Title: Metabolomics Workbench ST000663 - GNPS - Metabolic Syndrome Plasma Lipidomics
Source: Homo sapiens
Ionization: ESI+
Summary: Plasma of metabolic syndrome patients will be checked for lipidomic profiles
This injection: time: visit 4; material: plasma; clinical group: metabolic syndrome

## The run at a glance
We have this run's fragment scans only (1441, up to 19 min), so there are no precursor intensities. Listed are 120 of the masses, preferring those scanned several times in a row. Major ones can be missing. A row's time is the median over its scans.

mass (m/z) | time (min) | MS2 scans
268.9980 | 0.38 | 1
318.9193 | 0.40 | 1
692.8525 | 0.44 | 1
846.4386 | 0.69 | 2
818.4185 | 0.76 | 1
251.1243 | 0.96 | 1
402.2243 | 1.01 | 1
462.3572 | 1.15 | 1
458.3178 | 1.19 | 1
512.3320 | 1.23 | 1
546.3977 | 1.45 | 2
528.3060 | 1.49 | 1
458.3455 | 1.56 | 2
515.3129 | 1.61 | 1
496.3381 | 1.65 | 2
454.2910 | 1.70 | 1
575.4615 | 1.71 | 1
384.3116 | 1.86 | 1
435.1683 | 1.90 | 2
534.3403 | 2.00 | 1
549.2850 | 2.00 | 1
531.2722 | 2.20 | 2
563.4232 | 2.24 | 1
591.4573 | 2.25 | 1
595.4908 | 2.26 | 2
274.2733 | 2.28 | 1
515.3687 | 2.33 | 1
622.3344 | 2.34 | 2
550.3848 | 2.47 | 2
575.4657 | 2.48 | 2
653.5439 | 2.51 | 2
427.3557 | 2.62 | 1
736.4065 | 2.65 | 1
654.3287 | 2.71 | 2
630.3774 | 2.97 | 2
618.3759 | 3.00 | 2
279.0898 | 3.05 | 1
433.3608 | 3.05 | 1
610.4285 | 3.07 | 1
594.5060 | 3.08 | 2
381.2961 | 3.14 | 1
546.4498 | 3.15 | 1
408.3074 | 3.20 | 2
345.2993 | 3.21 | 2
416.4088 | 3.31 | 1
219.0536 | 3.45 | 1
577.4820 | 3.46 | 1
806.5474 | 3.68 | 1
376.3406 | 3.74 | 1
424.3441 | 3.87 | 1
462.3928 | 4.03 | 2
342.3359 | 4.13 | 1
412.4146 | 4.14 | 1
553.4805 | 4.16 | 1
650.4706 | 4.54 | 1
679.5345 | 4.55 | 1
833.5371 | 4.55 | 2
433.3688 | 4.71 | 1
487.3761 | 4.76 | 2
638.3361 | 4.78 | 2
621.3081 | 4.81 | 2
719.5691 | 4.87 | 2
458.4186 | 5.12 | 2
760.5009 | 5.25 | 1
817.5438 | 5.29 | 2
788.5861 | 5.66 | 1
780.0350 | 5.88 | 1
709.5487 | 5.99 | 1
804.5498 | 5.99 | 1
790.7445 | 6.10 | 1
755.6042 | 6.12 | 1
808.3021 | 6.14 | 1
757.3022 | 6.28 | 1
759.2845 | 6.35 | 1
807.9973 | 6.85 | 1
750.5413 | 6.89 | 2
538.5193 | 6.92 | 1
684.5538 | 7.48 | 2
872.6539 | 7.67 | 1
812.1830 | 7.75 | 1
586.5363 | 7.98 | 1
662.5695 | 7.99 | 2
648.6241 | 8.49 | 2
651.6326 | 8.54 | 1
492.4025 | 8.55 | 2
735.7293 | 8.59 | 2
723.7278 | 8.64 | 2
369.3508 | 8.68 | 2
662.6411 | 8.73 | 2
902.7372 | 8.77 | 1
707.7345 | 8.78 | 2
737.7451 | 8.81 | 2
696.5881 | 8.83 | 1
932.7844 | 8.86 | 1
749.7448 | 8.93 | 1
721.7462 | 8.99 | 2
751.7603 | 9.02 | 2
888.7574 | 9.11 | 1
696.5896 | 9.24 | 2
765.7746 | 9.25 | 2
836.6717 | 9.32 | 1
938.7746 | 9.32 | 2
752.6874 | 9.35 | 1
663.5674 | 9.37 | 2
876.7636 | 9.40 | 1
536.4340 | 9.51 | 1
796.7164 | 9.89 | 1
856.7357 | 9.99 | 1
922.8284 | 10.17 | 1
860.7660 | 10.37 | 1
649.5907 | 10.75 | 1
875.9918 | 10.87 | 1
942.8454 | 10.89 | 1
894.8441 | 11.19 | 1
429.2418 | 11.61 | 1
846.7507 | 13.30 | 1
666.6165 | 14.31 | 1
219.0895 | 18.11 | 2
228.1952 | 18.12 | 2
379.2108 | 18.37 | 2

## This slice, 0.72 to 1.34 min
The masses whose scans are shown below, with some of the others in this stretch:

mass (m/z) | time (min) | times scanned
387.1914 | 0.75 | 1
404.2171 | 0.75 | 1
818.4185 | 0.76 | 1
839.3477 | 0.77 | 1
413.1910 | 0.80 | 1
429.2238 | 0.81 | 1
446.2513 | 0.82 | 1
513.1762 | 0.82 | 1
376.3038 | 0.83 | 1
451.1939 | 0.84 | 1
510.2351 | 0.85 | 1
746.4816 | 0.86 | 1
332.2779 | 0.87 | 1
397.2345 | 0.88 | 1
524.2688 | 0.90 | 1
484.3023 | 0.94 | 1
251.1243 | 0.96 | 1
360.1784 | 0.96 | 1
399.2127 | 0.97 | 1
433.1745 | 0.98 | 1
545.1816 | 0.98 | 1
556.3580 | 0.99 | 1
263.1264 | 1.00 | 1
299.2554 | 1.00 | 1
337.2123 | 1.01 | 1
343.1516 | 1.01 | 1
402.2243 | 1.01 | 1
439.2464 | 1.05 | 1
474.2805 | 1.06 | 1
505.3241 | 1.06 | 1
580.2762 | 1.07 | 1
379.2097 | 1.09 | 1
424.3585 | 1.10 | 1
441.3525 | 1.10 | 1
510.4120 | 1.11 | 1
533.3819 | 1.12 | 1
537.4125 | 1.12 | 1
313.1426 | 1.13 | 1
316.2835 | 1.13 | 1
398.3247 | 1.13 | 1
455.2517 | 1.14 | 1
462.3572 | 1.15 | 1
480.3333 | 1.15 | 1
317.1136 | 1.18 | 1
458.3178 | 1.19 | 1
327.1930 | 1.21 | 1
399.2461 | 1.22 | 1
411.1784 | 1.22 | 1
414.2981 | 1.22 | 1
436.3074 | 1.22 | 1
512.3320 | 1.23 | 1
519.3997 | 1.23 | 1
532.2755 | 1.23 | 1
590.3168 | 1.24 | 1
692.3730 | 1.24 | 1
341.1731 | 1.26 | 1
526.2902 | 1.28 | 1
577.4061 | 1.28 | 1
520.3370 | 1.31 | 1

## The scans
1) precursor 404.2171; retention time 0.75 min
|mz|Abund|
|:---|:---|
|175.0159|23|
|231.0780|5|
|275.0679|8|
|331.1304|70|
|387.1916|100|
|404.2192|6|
Likely metal adduct ion. Estimated probability 0.57.

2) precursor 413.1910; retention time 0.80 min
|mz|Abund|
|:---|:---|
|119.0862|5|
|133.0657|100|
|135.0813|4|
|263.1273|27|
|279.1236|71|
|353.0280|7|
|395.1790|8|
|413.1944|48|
Ion C24H29O6+, likely [M+H]+ of C24H28O6; structure open. Estimated probability 0.89.
Peak formulas, by exact mass: 119.0862 C9H11+; 133.0657 C9H9O+; 135.0813 C9H11O+; 263.1273 C15H19O4+ loss of C9H10O2; 279.1236 C15H19O5+ loss of C9H10O; 413.1944 C24H29O6+ (precursor)

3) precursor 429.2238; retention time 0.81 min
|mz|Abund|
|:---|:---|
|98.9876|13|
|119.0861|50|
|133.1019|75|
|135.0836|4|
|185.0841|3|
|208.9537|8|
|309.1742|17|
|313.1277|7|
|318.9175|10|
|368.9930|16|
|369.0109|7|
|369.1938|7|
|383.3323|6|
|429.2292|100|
Small ions: 133.1019 C10H13+, 119.0861 C9H11+.

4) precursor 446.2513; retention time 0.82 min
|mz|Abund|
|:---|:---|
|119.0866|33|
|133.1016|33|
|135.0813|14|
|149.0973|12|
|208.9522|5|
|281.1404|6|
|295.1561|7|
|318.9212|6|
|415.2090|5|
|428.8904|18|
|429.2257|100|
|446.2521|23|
Best ion formula, uncertain: C25H36NO6+. A better scan would help confirm this. Estimated probability 0.81.
Peak formulas, by exact mass: 119.0866 C9H11+; 133.1016 C10H13+; 135.0813 C9H11O+; 415.2090 C24H31O6+ loss of CH5N; 429.2257 C25H33O6+ loss of NH3; 446.2521 C25H36NO6+ (precursor)
Ranked candidates for C25H32O6 [M+NH4]+: Cc1ccc(C2OC(C(O)CO)C3OC(c4ccc(C)c(C)c4)OC(C)C3O2)cc1C, p=10%; Cc1ccc(C2OC3COC(c4ccc(C(C)C)cc4)OC3C(C(O)CO)O2)cc1C, p=7%; Cc1ccc(C2OCC3OC(c4ccc(C(C)C)cc4)OC(C(O)CO)C3O2)cc1C, p=4%; not listed, p=79%

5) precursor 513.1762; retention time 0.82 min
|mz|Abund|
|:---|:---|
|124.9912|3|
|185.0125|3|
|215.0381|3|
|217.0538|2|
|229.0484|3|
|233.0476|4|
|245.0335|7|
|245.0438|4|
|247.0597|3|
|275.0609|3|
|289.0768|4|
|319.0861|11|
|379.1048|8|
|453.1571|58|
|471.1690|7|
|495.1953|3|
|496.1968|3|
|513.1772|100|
Precursor loses C2H2O to 471.1690, C2H4O2 to 453.1571.

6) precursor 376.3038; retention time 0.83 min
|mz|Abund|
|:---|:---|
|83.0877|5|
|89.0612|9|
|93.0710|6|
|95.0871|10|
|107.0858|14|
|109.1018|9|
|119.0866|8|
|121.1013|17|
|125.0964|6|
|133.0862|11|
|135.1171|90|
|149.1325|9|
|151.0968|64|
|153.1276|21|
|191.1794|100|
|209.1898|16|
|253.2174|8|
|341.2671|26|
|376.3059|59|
Best ion formula, uncertain: C20H42NO5+. Estimated probability 0.75.
Peak formulas, by exact mass: 107.0858 C8H11+; 109.1018 C8H13+; 119.0866 C9H11+; 121.1013 C9H13+; 125.0964 C8H13O+; 135.1171 C10H15+; 149.1325 C11H17+; 151.0968 C6H15O4+; 153.1276 C10H17O+; 191.1794 C14H23+; 341.2671 C20H37O4+ loss of H2O + NH3; 376.3059 C20H42NO5+ (precursor)

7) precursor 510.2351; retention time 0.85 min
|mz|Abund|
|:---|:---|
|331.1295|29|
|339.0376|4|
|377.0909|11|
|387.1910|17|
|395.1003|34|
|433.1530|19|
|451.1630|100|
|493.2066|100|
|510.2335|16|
Best ion formula, uncertain: C22H42NO8P2+. A better scan would help confirm this.

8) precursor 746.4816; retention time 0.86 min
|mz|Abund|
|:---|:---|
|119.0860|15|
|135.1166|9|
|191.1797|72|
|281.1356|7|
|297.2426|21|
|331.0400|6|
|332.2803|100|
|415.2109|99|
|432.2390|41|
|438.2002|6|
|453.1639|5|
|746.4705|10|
Small ions: 135.1166 C10H15+, 119.0860 C9H11+.

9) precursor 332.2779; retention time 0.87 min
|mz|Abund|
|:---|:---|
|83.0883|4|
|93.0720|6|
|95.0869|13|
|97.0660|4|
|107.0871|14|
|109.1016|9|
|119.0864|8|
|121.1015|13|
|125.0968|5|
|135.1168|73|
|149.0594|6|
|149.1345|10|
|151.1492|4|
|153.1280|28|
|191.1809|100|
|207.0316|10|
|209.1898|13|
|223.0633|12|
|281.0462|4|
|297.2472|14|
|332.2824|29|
Composition C18H38NO4+; not identified further. A better scan would help confirm this. Much of the strong signal is not assigned to this ion.

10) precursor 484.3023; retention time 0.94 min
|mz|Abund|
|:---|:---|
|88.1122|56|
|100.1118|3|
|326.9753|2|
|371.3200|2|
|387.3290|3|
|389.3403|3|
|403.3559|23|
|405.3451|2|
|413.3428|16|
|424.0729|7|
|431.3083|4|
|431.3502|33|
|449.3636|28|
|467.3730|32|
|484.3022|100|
Small ions: 100.1118 C6H14N+, 88.1122 C5H14N+.

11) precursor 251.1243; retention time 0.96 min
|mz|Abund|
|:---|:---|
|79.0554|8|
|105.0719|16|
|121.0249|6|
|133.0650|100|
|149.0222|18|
Ion C14H19O4+, likely [M+H]+ of C14H18O4; structure open. Estimated probability 0.81. Likely class: Benzene and substituted derivatives.
Peak formulas, by exact mass: 133.0650 C9H9O+ loss of C5H10O3; 149.0222 C8H5O3+ loss of C6H14O

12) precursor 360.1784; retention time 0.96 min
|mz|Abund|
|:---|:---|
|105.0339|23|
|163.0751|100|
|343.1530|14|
[M+NH4]+ of C20H22O5; a weak lead is Di(propylene glycol) dibenzoate, CC(COCC(C)OC(=O)c1ccccc1)OC(=O)c1ccccc1 or something close to it. Estimated probability 0.58.
Peak formulas, by exact mass: 105.0339 C7H5O+; 163.0751 C10H11O2+ loss of C10H15NO3; 343.1530 C20H23O5+ loss of NH3
Ranked candidates for C20H22O5 [M+NH4]+: Di(propylene glycol) dibenzoate, CC(COCC(C)OC(=O)c1ccccc1)OC(=O)c1ccccc1, p=40%; 3-(3-benzoyloxypropoxy)propyl benzoate, O=C(OCCCOCCCOC(=O)c1ccccc1)c1ccccc1, p=8%; 2-(2-benzoyloxypropoxy)propyl benzoate, CC(COC(=O)c1ccccc1)OCC(C)OC(=O)c1ccccc1, p=4%; 2-(1-benzoyloxypropan-2-yloxy)propyl benzoate, CC(COC(=O)c1ccccc1)OC(C)COC(=O)c1ccccc1, p=3%; not listed, p=45%

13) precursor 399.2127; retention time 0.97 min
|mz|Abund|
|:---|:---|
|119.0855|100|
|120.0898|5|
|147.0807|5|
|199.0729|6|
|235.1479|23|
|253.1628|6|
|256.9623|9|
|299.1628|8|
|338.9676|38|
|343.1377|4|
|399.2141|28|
Best ion formula, uncertain: C24H31O5+. Estimated probability 0.65.
Peak formulas, by exact mass: 119.0855 C9H11+; 147.0807 C10H11O+; 235.1479 C18H19+ loss of C6H12O5; 299.1628 C19H23O3+ loss of C5H8O2; 399.2141 C24H31O5+ (precursor)

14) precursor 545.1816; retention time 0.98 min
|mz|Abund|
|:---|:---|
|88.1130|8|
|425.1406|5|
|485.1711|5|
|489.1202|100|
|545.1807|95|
Precursor loses C4H8 to 489.1202. Small ions: 88.1130 C5H14N+.

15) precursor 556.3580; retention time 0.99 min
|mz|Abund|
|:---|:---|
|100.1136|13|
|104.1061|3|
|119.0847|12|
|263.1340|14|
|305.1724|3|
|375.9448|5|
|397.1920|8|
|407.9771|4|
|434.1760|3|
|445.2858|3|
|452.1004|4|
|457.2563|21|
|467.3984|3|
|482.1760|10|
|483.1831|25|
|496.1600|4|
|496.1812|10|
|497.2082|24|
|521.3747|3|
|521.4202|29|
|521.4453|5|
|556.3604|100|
Small ions: 104.1061 C5H14NO+.

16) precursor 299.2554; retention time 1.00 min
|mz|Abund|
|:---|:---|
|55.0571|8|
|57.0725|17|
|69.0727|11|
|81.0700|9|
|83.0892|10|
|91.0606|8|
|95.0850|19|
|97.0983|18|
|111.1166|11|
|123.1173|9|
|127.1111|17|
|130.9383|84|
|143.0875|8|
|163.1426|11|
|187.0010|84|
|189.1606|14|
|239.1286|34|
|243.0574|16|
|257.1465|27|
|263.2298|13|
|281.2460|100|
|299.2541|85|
Precursor loses H2O to 281.2460. Small ions: 95.0850 C7H11+, 81.0700 C6H9+.

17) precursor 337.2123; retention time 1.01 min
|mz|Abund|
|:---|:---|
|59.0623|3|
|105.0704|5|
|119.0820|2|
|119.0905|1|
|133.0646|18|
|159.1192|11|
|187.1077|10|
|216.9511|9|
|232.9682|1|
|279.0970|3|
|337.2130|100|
Best ion formula, uncertain: C18H34KO3+. Another ion of the same compound would help confirm this.

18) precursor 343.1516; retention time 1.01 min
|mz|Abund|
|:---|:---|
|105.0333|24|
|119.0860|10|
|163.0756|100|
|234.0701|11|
Appears at about the same time as scan 12, and the two masses fit one molecule, C20H22O5, as [M+NH4]+ there and [M+H]+ here. [M+H]+ of C20H22O5; best candidate, uncertain: Di(propylene glycol) dibenzoate, CC(COCC(C)OC(=O)c1ccccc1)OC(=O)c1ccccc1. Estimated probability 0.60.
Peak formulas, by exact mass: 105.0333 C7H5O+; 119.0860 C9H11+; 163.0756 C10H11O2+ loss of C10H12O3
Ranked candidates for C20H22O5 [M+H]+: Di(propylene glycol) dibenzoate, CC(COCC(C)OC(=O)c1ccccc1)OC(=O)c1ccccc1, p=60%; 3-(3-benzoyloxypropoxy)propyl benzoate, O=C(OCCCOCCCOC(=O)c1ccccc1)c1ccccc1, p=13%; 2-(2-benzoyloxypropoxy)propyl benzoate, CC(COC(=O)c1ccccc1)OCC(C)OC(=O)c1ccccc1, p=10%; 2-(1-benzoyloxypropan-2-yloxy)propyl benzoate, CC(COC(=O)c1ccccc1)OC(C)COC(=O)c1ccccc1, p=6%; 1-(1-benzoyloxypropoxy)propyl benzoate, CCC(OC(=O)c1ccccc1)OC(CC)OC(=O)c1ccccc1, p=4%; not listed, p=7%

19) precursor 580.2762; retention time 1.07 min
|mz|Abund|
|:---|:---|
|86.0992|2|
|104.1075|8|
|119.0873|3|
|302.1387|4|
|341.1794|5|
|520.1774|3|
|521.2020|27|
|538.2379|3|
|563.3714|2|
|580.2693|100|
Precursor loses C3H9N to 521.2020. Small ions: 104.1075 C5H14NO+. Commonly read as 104.1075 (choline), though other structures fit.

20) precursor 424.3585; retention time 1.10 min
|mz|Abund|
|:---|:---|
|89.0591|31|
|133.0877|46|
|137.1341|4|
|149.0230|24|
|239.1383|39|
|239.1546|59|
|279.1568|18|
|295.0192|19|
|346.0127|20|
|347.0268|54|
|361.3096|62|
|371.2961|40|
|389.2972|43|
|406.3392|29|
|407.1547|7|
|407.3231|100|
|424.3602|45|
Best ion formula, uncertain: C22H50NO6+. A better scan would help confirm this.

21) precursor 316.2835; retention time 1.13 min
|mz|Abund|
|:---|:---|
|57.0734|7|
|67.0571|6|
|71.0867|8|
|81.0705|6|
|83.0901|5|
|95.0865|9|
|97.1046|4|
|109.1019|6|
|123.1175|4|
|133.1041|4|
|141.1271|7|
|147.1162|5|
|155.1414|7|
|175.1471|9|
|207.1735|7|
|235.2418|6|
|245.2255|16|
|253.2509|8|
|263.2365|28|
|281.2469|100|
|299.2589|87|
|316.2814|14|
Ion C18H38NO3+, likely [M+NH4]+ of C18H34O3; structure open. Estimated probability 0.98.
Peak formulas, by exact mass: 81.0705 C6H9+; 95.0865 C7H11+; 109.1019 C8H13+; 123.1175 C9H15+; 141.1271 C9H17O+ loss of C9H21NO2; 147.1162 C11H15+; 235.2418 C17H31+; 245.2255 C18H29+; 253.2509 C17H33O+ loss of CH5NO2; 263.2365 C18H31O+ loss of 2 H2O + NH3; 281.2469 C18H33O2+ loss of H2O + NH3; 299.2589 C18H35O3+ loss of NH3; 316.2814 C18H38NO3+ (precursor)
Ranked candidates for C18H34O3 [M+NH4]+: 10-Oxooctadecanoic acid, CCCCCCCCC(=O)CCCCCCCCC(=O)O, p=19%; FA 18:1+1O, CCCCCCCCC1OC1CCCCCCCC(=O)O, p=13%; 9-Oxooctadecanoic acid, CCCCCCCCCC(=O)CCCCCCCC(=O)O, p=10%; 8-oxo-octadecanoic acid, CCCCCCCCCCC(=O)CCCCCCC(=O)O, p=3%; 12-Oxooctadecanoic acid, CCCCCCC(=O)CCCCCCCCCCC(=O)O, p=3%; not listed, p=52%

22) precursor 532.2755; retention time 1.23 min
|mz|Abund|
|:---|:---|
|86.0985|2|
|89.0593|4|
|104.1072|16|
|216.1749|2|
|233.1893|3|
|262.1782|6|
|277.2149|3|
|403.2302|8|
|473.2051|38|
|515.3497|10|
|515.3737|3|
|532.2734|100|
Precursor loses C3H9N to 473.2051. Small ions: 104.1072 C5H14NO+, 89.0593 C4H9O2+. Commonly read as 104.1072 (choline), though other structures fit.

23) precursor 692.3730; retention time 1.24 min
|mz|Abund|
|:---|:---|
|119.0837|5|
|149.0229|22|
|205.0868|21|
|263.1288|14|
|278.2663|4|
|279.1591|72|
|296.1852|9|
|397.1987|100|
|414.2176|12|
Ranked ion formulas (unconfirmed): C38H55NNaO9+ 0.15.

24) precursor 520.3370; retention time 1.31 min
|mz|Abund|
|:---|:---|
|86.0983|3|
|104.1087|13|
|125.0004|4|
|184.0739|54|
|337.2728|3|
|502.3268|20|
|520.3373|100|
A weak lead: LPC 18:2, C26H50NO7P, [M+H]+. Estimated probability 0.58.
Peak formulas, by exact mass: 125.0004 C2H6O4P+; 184.0739 C5H15NO4P+; 337.2728 C21H37O3+ loss of C5H14NO4P; 502.3268 C26H49NO6P+ loss of H2O; 520.3373 C26H51NO7P+ (precursor)

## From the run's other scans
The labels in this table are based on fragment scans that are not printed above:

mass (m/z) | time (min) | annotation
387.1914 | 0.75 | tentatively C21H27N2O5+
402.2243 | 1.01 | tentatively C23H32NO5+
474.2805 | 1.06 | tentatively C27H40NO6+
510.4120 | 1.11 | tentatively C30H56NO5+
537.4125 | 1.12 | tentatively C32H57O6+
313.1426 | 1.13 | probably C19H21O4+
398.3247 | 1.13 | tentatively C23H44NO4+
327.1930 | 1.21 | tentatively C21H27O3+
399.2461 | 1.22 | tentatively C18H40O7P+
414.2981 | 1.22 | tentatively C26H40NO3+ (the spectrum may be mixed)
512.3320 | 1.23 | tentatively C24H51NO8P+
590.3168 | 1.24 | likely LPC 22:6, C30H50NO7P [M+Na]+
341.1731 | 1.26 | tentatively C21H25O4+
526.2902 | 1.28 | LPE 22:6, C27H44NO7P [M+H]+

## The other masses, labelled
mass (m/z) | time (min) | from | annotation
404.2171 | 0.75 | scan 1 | probably a metal adduct ion
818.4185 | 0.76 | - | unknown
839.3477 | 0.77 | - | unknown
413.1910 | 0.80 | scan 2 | probably C24H28O6 [M+H]+
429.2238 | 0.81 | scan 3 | unknown
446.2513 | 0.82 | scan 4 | tentatively C25H36NO6+
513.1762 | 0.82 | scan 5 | unknown
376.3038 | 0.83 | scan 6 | tentatively C20H42NO5+
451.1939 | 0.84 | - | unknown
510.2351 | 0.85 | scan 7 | tentatively C22H42NO8P2+
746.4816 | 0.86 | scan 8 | unknown
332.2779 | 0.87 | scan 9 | probably C18H38NO4+ (the spectrum may be mixed)
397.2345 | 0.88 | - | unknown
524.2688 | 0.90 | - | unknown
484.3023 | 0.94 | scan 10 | unknown
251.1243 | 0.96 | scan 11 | probably C14H18O4 [M+H]+
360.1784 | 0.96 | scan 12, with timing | probably [M+NH4]+ of the molecule that gives 343.1516 (tentatively Di(propylene glycol) dibenzoate), usually a lab contaminant
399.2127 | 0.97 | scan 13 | tentatively C24H31O5+
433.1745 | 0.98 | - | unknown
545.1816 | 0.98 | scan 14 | unknown
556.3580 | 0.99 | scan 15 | unknown
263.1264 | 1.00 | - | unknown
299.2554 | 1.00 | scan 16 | unknown
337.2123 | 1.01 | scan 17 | tentatively C18H34KO3+
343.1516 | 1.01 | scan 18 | tentatively Di(propylene glycol) dibenzoate, C20H22O5 [M+H]+, usually a lab contaminant
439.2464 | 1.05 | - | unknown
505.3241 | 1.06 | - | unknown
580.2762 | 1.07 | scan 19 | unknown
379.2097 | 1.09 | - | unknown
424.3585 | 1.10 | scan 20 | tentatively C22H50NO6+
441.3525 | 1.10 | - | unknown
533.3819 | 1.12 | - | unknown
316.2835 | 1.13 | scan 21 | probably C18H34O3 [M+NH4]+
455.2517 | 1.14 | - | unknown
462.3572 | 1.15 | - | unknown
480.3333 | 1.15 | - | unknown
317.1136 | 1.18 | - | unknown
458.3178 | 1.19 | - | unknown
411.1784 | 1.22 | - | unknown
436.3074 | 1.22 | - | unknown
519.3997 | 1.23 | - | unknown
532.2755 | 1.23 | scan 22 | unknown
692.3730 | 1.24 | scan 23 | unknown
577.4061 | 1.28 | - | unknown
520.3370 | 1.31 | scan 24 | tentatively LPC 18:2, C26H50NO7P [M+H]+

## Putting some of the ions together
- At 1.01 min, 2 masses probably come from one molecule, tentatively Di(propylene glycol) dibenzoate (C20H22O5), usually a lab contaminant: 343.1516 [M+H]+ and 360.1784 [M+NH4]+.